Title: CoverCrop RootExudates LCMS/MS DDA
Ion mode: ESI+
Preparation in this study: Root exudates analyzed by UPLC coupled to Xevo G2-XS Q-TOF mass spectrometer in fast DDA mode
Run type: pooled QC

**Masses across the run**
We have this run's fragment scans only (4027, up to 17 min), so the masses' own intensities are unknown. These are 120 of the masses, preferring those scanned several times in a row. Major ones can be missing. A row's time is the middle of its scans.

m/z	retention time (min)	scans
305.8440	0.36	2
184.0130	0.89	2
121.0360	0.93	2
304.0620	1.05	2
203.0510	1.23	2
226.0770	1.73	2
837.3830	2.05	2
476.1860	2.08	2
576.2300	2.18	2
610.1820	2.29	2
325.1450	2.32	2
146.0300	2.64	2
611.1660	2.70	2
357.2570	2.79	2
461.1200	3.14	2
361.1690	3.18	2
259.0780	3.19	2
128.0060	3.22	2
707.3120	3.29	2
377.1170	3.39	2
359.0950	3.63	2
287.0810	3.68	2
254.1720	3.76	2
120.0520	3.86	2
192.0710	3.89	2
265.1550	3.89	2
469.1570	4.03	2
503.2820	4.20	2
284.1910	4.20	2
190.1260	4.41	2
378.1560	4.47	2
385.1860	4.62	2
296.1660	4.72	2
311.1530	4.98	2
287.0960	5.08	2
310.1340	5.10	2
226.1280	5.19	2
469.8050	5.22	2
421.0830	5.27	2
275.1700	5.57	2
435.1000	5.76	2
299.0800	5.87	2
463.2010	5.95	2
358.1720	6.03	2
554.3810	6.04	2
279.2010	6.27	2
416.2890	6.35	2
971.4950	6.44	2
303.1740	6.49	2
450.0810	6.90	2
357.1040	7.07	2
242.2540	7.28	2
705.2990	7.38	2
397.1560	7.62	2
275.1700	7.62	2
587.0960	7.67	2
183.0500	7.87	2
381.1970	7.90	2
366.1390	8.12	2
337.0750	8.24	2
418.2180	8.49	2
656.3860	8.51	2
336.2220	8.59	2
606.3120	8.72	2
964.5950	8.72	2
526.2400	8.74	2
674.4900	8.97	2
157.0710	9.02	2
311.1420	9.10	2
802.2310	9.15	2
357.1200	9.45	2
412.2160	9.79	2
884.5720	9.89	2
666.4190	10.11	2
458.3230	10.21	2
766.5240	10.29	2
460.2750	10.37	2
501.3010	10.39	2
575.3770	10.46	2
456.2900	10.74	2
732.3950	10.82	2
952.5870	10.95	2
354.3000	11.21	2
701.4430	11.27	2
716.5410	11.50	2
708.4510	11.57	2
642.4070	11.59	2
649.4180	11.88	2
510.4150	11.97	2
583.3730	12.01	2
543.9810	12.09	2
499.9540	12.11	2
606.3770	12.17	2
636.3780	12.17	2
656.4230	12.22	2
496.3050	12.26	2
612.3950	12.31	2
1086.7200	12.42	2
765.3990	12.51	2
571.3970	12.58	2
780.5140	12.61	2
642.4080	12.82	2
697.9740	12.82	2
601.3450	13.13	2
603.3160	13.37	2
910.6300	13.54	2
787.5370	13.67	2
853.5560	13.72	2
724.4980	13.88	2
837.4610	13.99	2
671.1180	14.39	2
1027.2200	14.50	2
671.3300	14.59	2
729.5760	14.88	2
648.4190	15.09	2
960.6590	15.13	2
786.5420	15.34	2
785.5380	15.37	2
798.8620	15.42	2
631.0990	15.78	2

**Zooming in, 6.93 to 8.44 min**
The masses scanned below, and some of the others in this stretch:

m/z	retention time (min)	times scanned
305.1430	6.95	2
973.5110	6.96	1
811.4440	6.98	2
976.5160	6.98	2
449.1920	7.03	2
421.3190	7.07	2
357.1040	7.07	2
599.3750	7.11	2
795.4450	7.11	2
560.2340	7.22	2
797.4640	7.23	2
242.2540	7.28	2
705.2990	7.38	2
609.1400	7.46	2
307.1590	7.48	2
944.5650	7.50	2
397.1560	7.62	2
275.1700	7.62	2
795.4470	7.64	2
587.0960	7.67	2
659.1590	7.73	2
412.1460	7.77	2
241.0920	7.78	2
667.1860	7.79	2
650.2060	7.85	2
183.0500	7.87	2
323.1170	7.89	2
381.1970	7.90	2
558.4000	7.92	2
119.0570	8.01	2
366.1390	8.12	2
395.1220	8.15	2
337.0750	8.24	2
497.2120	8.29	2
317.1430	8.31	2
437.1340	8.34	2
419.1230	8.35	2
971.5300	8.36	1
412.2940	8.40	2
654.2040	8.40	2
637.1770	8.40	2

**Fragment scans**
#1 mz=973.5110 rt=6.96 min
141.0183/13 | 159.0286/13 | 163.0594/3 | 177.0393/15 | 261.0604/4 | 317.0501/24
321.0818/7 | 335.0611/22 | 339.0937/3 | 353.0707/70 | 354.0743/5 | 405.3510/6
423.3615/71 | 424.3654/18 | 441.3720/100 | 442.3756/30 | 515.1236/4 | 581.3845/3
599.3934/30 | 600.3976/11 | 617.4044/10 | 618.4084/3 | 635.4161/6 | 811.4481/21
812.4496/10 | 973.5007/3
Ion C48H77O20+, likely [M+H]+ of C48H76O20; structure open. (p = 0.98).
Assigned peaks: 141.0183: C6H5O4+ | 159.0286: C6H7O5+ | 177.0393: C6H9O6+ | 261.0604: C10H13O8+ | 317.0501: C12H13O10+ | 321.0818: C12H17O10+ | 335.0611: C12H15O11+ | 353.0707: C12H17O12+ | 405.3510: C30H45+ | 423.3615: C30H47O+ | 441.3720: C30H49O2+ | 599.3934: C36H55O7+ | 617.4044: C36H57O8+ | 635.4161: C36H59O9+ | 811.4481: C42H67O15+ loss of C6H10O5 | 973.5007: precursor

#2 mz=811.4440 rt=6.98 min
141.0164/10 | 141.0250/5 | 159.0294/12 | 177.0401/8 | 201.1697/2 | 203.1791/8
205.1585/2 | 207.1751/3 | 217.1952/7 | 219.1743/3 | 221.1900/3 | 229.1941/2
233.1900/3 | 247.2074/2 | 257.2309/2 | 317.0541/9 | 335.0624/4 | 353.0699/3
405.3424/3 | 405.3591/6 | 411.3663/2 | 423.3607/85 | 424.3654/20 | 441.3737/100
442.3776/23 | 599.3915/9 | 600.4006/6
[M+H]+ of C42H66O15; probably CC1(C)CC(O)C2(C)CCC3(C)C(=CCC4C5(C)CCC(OC6OC(C(=O)O)C(O)C(O)C6OC6OC(C(=O)O)C(O)C(O)C6O)C(C)(CO)C5CCC43C)C2C1 or a near isomer. (p = 0.75).
Assigned peaks: 159.0294: C6H7O5+ | 177.0401: C6H9O6+ | 203.1791: C15H23+ | 217.1952: C16H25+ | 405.3591: C23H49O5+ | 423.3607: C30H47O+ | 441.3737: C30H49O2+ | 599.3915: C36H55O7+
Ranked candidates for C42H66O15 [M+H]+: 10% CC1(C)CC(O)C2(C)CCC3(C)C(=CCC4C5(C)CCC(OC6OC(C(=O)O)C(O)C(O)C6OC6OC(C(=O)O)C(O)C(O)C6O)C(C)(CO)C5CCC43C)C2C1 | 90% none of these

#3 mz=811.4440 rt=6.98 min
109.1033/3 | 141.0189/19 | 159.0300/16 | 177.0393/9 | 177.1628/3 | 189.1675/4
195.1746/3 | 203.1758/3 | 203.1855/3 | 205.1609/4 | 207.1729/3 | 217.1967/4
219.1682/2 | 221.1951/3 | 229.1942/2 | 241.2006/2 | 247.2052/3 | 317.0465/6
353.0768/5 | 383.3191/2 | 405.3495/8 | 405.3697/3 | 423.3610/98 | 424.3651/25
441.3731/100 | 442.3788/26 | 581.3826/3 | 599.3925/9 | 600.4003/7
[M+H]+ of C42H66O15; probably CC1(C)CC(O)C2(C)CCC3(C)C(=CCC4C5(C)CCC(OC6OC(C(=O)O)C(O)C(O)C6OC6OC(C(=O)O)C(O)C(O)C6O)C(C)(CO)C5CCC43C)C2C1 or a near isomer. (p = 0.75).
Assigned peaks: 141.0189: C6H5O4+ | 159.0300: C6H7O5+ | 177.0393: C6H9O6+ | 217.1967: C16H25+ | 405.3495: C30H45+ | 423.3610: C30H47O+ | 441.3731: C30H49O2+ | 599.3925: C36H55O7+
Ranked candidates for C42H66O15 [M+H]+: 10% CC1(C)CC(O)C2(C)CCC3(C)C(=CCC4C5(C)CCC(OC6OC(C(=O)O)C(O)C(O)C6OC6OC(C(=O)O)C(O)C(O)C6O)C(C)(CO)C5CCC43C)C2C1 | 90% none of these

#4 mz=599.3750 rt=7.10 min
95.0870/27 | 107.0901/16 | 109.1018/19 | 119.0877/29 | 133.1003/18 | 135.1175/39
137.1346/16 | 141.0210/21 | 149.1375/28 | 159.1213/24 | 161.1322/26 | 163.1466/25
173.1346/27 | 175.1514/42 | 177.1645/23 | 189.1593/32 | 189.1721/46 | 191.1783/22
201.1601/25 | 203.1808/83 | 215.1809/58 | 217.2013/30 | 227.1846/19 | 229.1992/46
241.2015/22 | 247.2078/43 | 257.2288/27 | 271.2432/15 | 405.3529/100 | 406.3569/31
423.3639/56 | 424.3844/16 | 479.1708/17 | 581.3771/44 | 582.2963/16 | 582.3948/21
Tentative composition C36H55O5S+. (p = 0.56).
Assigned peaks: 95.0870: C7H11+ | 109.1018: C8H13+ | 119.0877: C6H15S+ | 133.1003: C10H13+ | 135.1175: C10H15+ | 141.0210: C3H9O4S+ | 159.1213: C9H19S+ | 161.1322: C12H17+ | 163.1466: C12H19+ | 173.1346: C10H21S+ | 175.1514: C10H23S+ | 177.1645: C13H21+ | 191.1783: C14H23+ | 227.1846: C14H27S+ | 229.1992: C14H29S+

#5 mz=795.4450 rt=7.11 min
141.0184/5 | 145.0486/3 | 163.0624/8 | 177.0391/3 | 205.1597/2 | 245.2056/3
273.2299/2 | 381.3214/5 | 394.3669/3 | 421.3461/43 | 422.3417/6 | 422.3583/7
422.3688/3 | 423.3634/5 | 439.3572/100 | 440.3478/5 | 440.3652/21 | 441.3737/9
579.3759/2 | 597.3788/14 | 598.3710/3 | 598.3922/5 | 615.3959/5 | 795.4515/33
[M+H]+ of C42H66O14; probably CC1(C)CC(=O)C2(C)CCC3(C)C(=CCC4C5(C)CCC(OC6OC(C(=O)O)C(O)C(O)C6OC6OC(CO)C(O)C(O)C6O)C(C)(CO)C5CCC43C)C2C1 or a near isomer. (p = 0.77).
Assigned peaks: 141.0184: C6H5O4+ | 421.3461: C30H45O+ | 423.3634: C30H47O+ | 439.3572: C30H47O2+ | 441.3737: C30H49O2+ | 615.3959: C29H59O13+ loss of C13H8O | 795.4515: precursor

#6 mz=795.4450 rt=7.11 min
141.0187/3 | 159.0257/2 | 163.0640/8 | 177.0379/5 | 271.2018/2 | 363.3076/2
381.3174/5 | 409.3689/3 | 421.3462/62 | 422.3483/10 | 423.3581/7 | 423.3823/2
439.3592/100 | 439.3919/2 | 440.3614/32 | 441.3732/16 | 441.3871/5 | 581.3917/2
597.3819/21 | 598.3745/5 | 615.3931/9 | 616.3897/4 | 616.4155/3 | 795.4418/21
[M+H]+ of C42H66O14; probably CC1(C)CC(=O)C2(C)CCC3(C)C(=CCC4C5(C)CCC(OC6OC(C(=O)O)C(O)C(O)C6OC6OC(CO)C(O)C(O)C6O)C(C)(CO)C5CCC43C)C2C1 or a near isomer. (p = 0.77).
Assigned peaks: 177.0379: C6H9O6+ | 381.3174: C27H41O+ | 421.3462: C30H45O+ | 423.3581: C30H47O+ | 439.3592: C30H47O2+ | 441.3732: C30H49O2+

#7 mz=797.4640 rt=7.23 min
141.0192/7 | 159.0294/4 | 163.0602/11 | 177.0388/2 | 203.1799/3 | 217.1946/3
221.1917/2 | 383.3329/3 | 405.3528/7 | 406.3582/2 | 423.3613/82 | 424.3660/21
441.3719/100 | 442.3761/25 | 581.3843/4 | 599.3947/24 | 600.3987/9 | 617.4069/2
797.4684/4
[M+H]+ of C42H68O14; a weak lead is Soyasaponin III, CC1(C)CC(O)C2(C)CCC3(C)C(=CCC4C5(C)CCC(OC6OC(C(=O)O)C(O)C(O)C6OC6OC(CO)C(O)C(O)C6O)C(C)(CO)C5CCC43C)C2C1 or something close to it. (p = 0.66).
Assigned peaks: 141.0192: C6H5O4+ | 163.0602: C6H11O5+ | 405.3528: C30H45+ | 423.3613: C30H47O+ | 441.3719: C30H49O2+ | 581.3843: C29H57O11+ | 797.4684: precursor

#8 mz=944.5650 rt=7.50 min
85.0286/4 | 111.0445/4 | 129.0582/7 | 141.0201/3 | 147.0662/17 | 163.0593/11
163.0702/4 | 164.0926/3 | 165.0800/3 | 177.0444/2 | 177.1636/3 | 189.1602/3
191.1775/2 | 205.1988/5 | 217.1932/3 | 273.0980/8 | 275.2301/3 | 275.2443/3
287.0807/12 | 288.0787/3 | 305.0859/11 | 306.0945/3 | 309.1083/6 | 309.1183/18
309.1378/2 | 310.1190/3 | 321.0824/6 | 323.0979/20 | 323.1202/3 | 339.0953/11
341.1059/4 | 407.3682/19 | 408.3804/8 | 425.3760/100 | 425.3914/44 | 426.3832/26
[M+NH4]+ of C48H78O17; a weak lead is CC1OC(OC2C(OC3C(OC4CCC5(C)C(CCC6(C)C5CC=C5C7CC(C)(C)CC(O)C7(C)CCC56C)C4(C)C)OC(C(=O)O)C(O)C3O)OC(CO)C(O)C2O)C(O)C(O)C1O or something close to it. (p = 0.63).
Assigned peaks: 111.0445: C6H7O2+ | 147.0662: C6H11O4+ | 163.0593: C6H11O5+ | 273.0980: C12H17O7+ | 305.0859: C12H17O9+ | 309.1183: C12H21O9+ | 321.0824: C12H17O10+ | 323.0979: C12H19O10+ | 407.3682: C30H47+ | 408.3804: C26H50NO2+ | 425.3760: C30H49O+

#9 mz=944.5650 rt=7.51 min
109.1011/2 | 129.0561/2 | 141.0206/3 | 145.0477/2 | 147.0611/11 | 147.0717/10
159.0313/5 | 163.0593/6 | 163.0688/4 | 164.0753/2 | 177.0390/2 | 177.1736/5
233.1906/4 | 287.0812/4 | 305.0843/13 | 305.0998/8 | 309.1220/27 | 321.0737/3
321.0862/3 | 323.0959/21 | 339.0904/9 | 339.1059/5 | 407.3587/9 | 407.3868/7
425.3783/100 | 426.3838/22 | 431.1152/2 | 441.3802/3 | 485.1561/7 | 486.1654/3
Ion formula C48H82NO17+; adduct and structure open. (p = 0.92).
Assigned peaks: 163.0593: C6H11O5+ | 305.0998: C16H17O6+ | 323.0959: C12H19O10+ | 339.0904: C12H19O11+ | 339.1059: C16H19O8+ | 407.3868: C27H51O2+ | 425.3783: C30H49O+

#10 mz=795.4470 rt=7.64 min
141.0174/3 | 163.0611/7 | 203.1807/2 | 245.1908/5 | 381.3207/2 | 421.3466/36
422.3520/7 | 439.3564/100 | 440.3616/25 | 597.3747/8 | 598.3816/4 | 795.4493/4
[M+H]+ of C42H66O14; probably CC1(C)CC(=O)C2(C)CCC3(C)C(=CCC4C5(C)CCC(OC6OC(C(=O)O)C(O)C(O)C6OC6OC(CO)C(O)C(O)C6O)C(C)(CO)C5CCC43C)C2C1 or a near isomer. (p = 0.79).
Assigned peaks: 163.0611: C6H11O5+ | 245.1908: C17H25O+ | 421.3466: C30H45O+ | 439.3564: C30H47O2+ | 597.3747: C36H53O7+ loss of C6H14O7 | 795.4493: precursor

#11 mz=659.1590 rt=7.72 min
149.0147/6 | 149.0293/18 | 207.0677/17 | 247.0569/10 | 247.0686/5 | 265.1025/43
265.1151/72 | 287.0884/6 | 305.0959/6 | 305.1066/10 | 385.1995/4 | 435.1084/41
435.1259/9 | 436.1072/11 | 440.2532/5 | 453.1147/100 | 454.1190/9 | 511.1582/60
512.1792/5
Tentative composition C29H32NaO16+. (p = 0.67).
Assigned peaks: 247.0569: C11H12NaO5+ | 287.0884: C14H16NaO5+ | 305.1066: C9H21O11+

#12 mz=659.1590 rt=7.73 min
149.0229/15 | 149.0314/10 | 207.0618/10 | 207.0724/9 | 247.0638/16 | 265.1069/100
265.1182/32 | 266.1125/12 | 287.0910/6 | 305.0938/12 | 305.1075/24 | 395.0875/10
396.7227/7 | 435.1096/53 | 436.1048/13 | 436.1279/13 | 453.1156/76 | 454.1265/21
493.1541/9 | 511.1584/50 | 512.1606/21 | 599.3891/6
Tentative composition C29H32NaO16+. (p = 0.67).
Assigned peaks: 149.0229: C8H5O3+ | 207.0618: C9H12NaO4+ | 247.0638: C6H15O10+ | 265.1182: C16H18NaO2+ | 305.1075: C9H21O11+

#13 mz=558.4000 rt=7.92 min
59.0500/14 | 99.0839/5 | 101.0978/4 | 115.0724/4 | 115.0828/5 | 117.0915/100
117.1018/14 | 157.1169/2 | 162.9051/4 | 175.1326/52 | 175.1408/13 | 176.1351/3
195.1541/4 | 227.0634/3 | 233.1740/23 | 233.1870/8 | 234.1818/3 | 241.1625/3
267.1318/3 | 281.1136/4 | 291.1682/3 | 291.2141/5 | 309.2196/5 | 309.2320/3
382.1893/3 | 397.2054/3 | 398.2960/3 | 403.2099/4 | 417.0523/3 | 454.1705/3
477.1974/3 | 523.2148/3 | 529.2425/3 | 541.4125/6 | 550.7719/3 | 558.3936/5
Tentative composition C30H56NO8+. (p = 0.58).
Assigned peaks: 59.0500: C3H7O+ | 117.0915: C6H13O2+ | 175.1326: C9H19O3+ | 233.1740: C12H25O4+ | 291.2141: C15H31O5+ | 558.3936: precursor

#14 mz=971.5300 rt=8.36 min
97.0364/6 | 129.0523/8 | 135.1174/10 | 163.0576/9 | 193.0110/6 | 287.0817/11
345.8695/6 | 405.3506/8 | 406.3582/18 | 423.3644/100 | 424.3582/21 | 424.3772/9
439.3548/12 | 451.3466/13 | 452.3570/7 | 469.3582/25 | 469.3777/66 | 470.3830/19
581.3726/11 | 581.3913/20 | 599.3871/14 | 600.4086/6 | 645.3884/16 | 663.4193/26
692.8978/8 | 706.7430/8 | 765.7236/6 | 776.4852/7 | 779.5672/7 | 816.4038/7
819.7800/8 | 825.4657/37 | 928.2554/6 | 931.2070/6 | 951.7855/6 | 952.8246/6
Ion C49H79O19+, likely [M+H]+ of C49H78O19; structure open. A better scan would help confirm this. (p = 0.76).
Assigned peaks: 135.1174: C10H15+ | 405.3506: C30H45+ | 423.3644: C30H47O+ | 439.3548: C30H47O2+ | 581.3726: C32H53O9+ | 581.3913: C29H57O11+ | 645.3884: C33H57O12+ | 663.4193: C30H63O15+ | 825.4657: C43H69O15+ loss of C6H10O4

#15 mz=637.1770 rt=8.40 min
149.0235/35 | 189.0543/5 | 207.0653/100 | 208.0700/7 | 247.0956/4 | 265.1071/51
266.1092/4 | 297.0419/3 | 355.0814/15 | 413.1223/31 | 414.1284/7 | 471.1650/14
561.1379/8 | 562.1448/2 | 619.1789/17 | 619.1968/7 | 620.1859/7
Tentative composition C29H33O16+. (p = 0.55).
Assigned peaks: 149.0235: C8H5O3+ | 189.0543: C11H9O3+ | 207.0653: C11H11O4+ | 247.0956: C14H15O4+ | 265.1071: C14H17O5+ | 355.0814: C19H15O7+ | 413.1223: C22H21O8+ | 471.1650: C25H27O9+ loss of C4H6O7

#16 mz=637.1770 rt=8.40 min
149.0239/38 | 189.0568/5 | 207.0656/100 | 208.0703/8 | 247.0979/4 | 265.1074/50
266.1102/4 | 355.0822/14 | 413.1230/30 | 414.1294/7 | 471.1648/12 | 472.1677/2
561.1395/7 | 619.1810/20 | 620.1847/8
Tentative composition C29H33O16+. (p = 0.55).
Assigned peaks: 149.0239: C8H5O3+ | 207.0656: C11H11O4+ | 247.0979: C14H15O4+ | 265.1074: C14H17O5+ | 355.0822: C19H15O7+ | 413.1230: C22H21O8+ | 471.1648: C25H27O9+ loss of C4H6O7 | 561.1395: C23H29O16+ loss of C6H4

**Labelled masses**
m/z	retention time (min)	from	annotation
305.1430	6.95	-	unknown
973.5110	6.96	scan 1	probably C48H76O20 [M+H]+
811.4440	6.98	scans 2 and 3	likely CC1(C)CC(O)C2(C)CCC3(C)C(=CCC4C5(C)CCC(OC6OC(C(=O)O)C(O)C(O)C6OC6OC(C(=O)O)C(O)C(O)C6O)C(C)(CO)C5CCC43C)C2C1 or an isomer, C42H66O15 [M+H]+
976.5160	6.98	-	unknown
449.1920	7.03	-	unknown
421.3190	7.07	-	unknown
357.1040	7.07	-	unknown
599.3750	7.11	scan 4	tentatively C36H55O5S+
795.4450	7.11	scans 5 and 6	likely CC1(C)CC(=O)C2(C)CCC3(C)C(=CCC4C5(C)CCC(OC6OC(C(=O)O)C(O)C(O)C6OC6OC(CO)C(O)C(O)C6O)C(C)(CO)C5CCC43C)C2C1 or an isomer, C42H66O14 [M+H]+
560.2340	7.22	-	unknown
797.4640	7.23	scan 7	tentatively Soyasaponin III or an isomer, C42H68O14 [M+H]+
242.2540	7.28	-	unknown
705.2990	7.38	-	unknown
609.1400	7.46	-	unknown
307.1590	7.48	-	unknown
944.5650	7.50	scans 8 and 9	tentatively CC1OC(OC2C(OC3C(OC4CCC5(C)C(CCC6(C)C5CC=C5C7CC(C)(C)CC(O)C7(C)CCC56C)C4(C)C)OC(C(=O)O)C(O)C3O)OC(CO)C(O)C2O)C(O)C(O)C1O or an isomer, C48H78O17 [M+NH4]+
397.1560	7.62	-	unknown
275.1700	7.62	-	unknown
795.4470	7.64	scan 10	likely CC1(C)CC(=O)C2(C)CCC3(C)C(=CCC4C5(C)CCC(OC6OC(C(=O)O)C(O)C(O)C6OC6OC(CO)C(O)C(O)C6O)C(C)(CO)C5CCC43C)C2C1 or an isomer, C42H66O14 [M+H]+
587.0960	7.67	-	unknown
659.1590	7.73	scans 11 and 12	tentatively C29H32NaO16+
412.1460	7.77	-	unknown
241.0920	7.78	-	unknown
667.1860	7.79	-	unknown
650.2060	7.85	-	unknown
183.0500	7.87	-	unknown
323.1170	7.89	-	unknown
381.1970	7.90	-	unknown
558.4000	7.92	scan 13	tentatively C30H56NO8+
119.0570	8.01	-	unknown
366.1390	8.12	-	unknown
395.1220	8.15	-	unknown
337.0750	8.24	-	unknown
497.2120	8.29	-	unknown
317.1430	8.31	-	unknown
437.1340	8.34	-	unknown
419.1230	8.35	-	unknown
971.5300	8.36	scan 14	probably C49H78O19 [M+H]+
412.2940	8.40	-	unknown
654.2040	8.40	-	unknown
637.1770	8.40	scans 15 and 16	tentatively C29H33O16+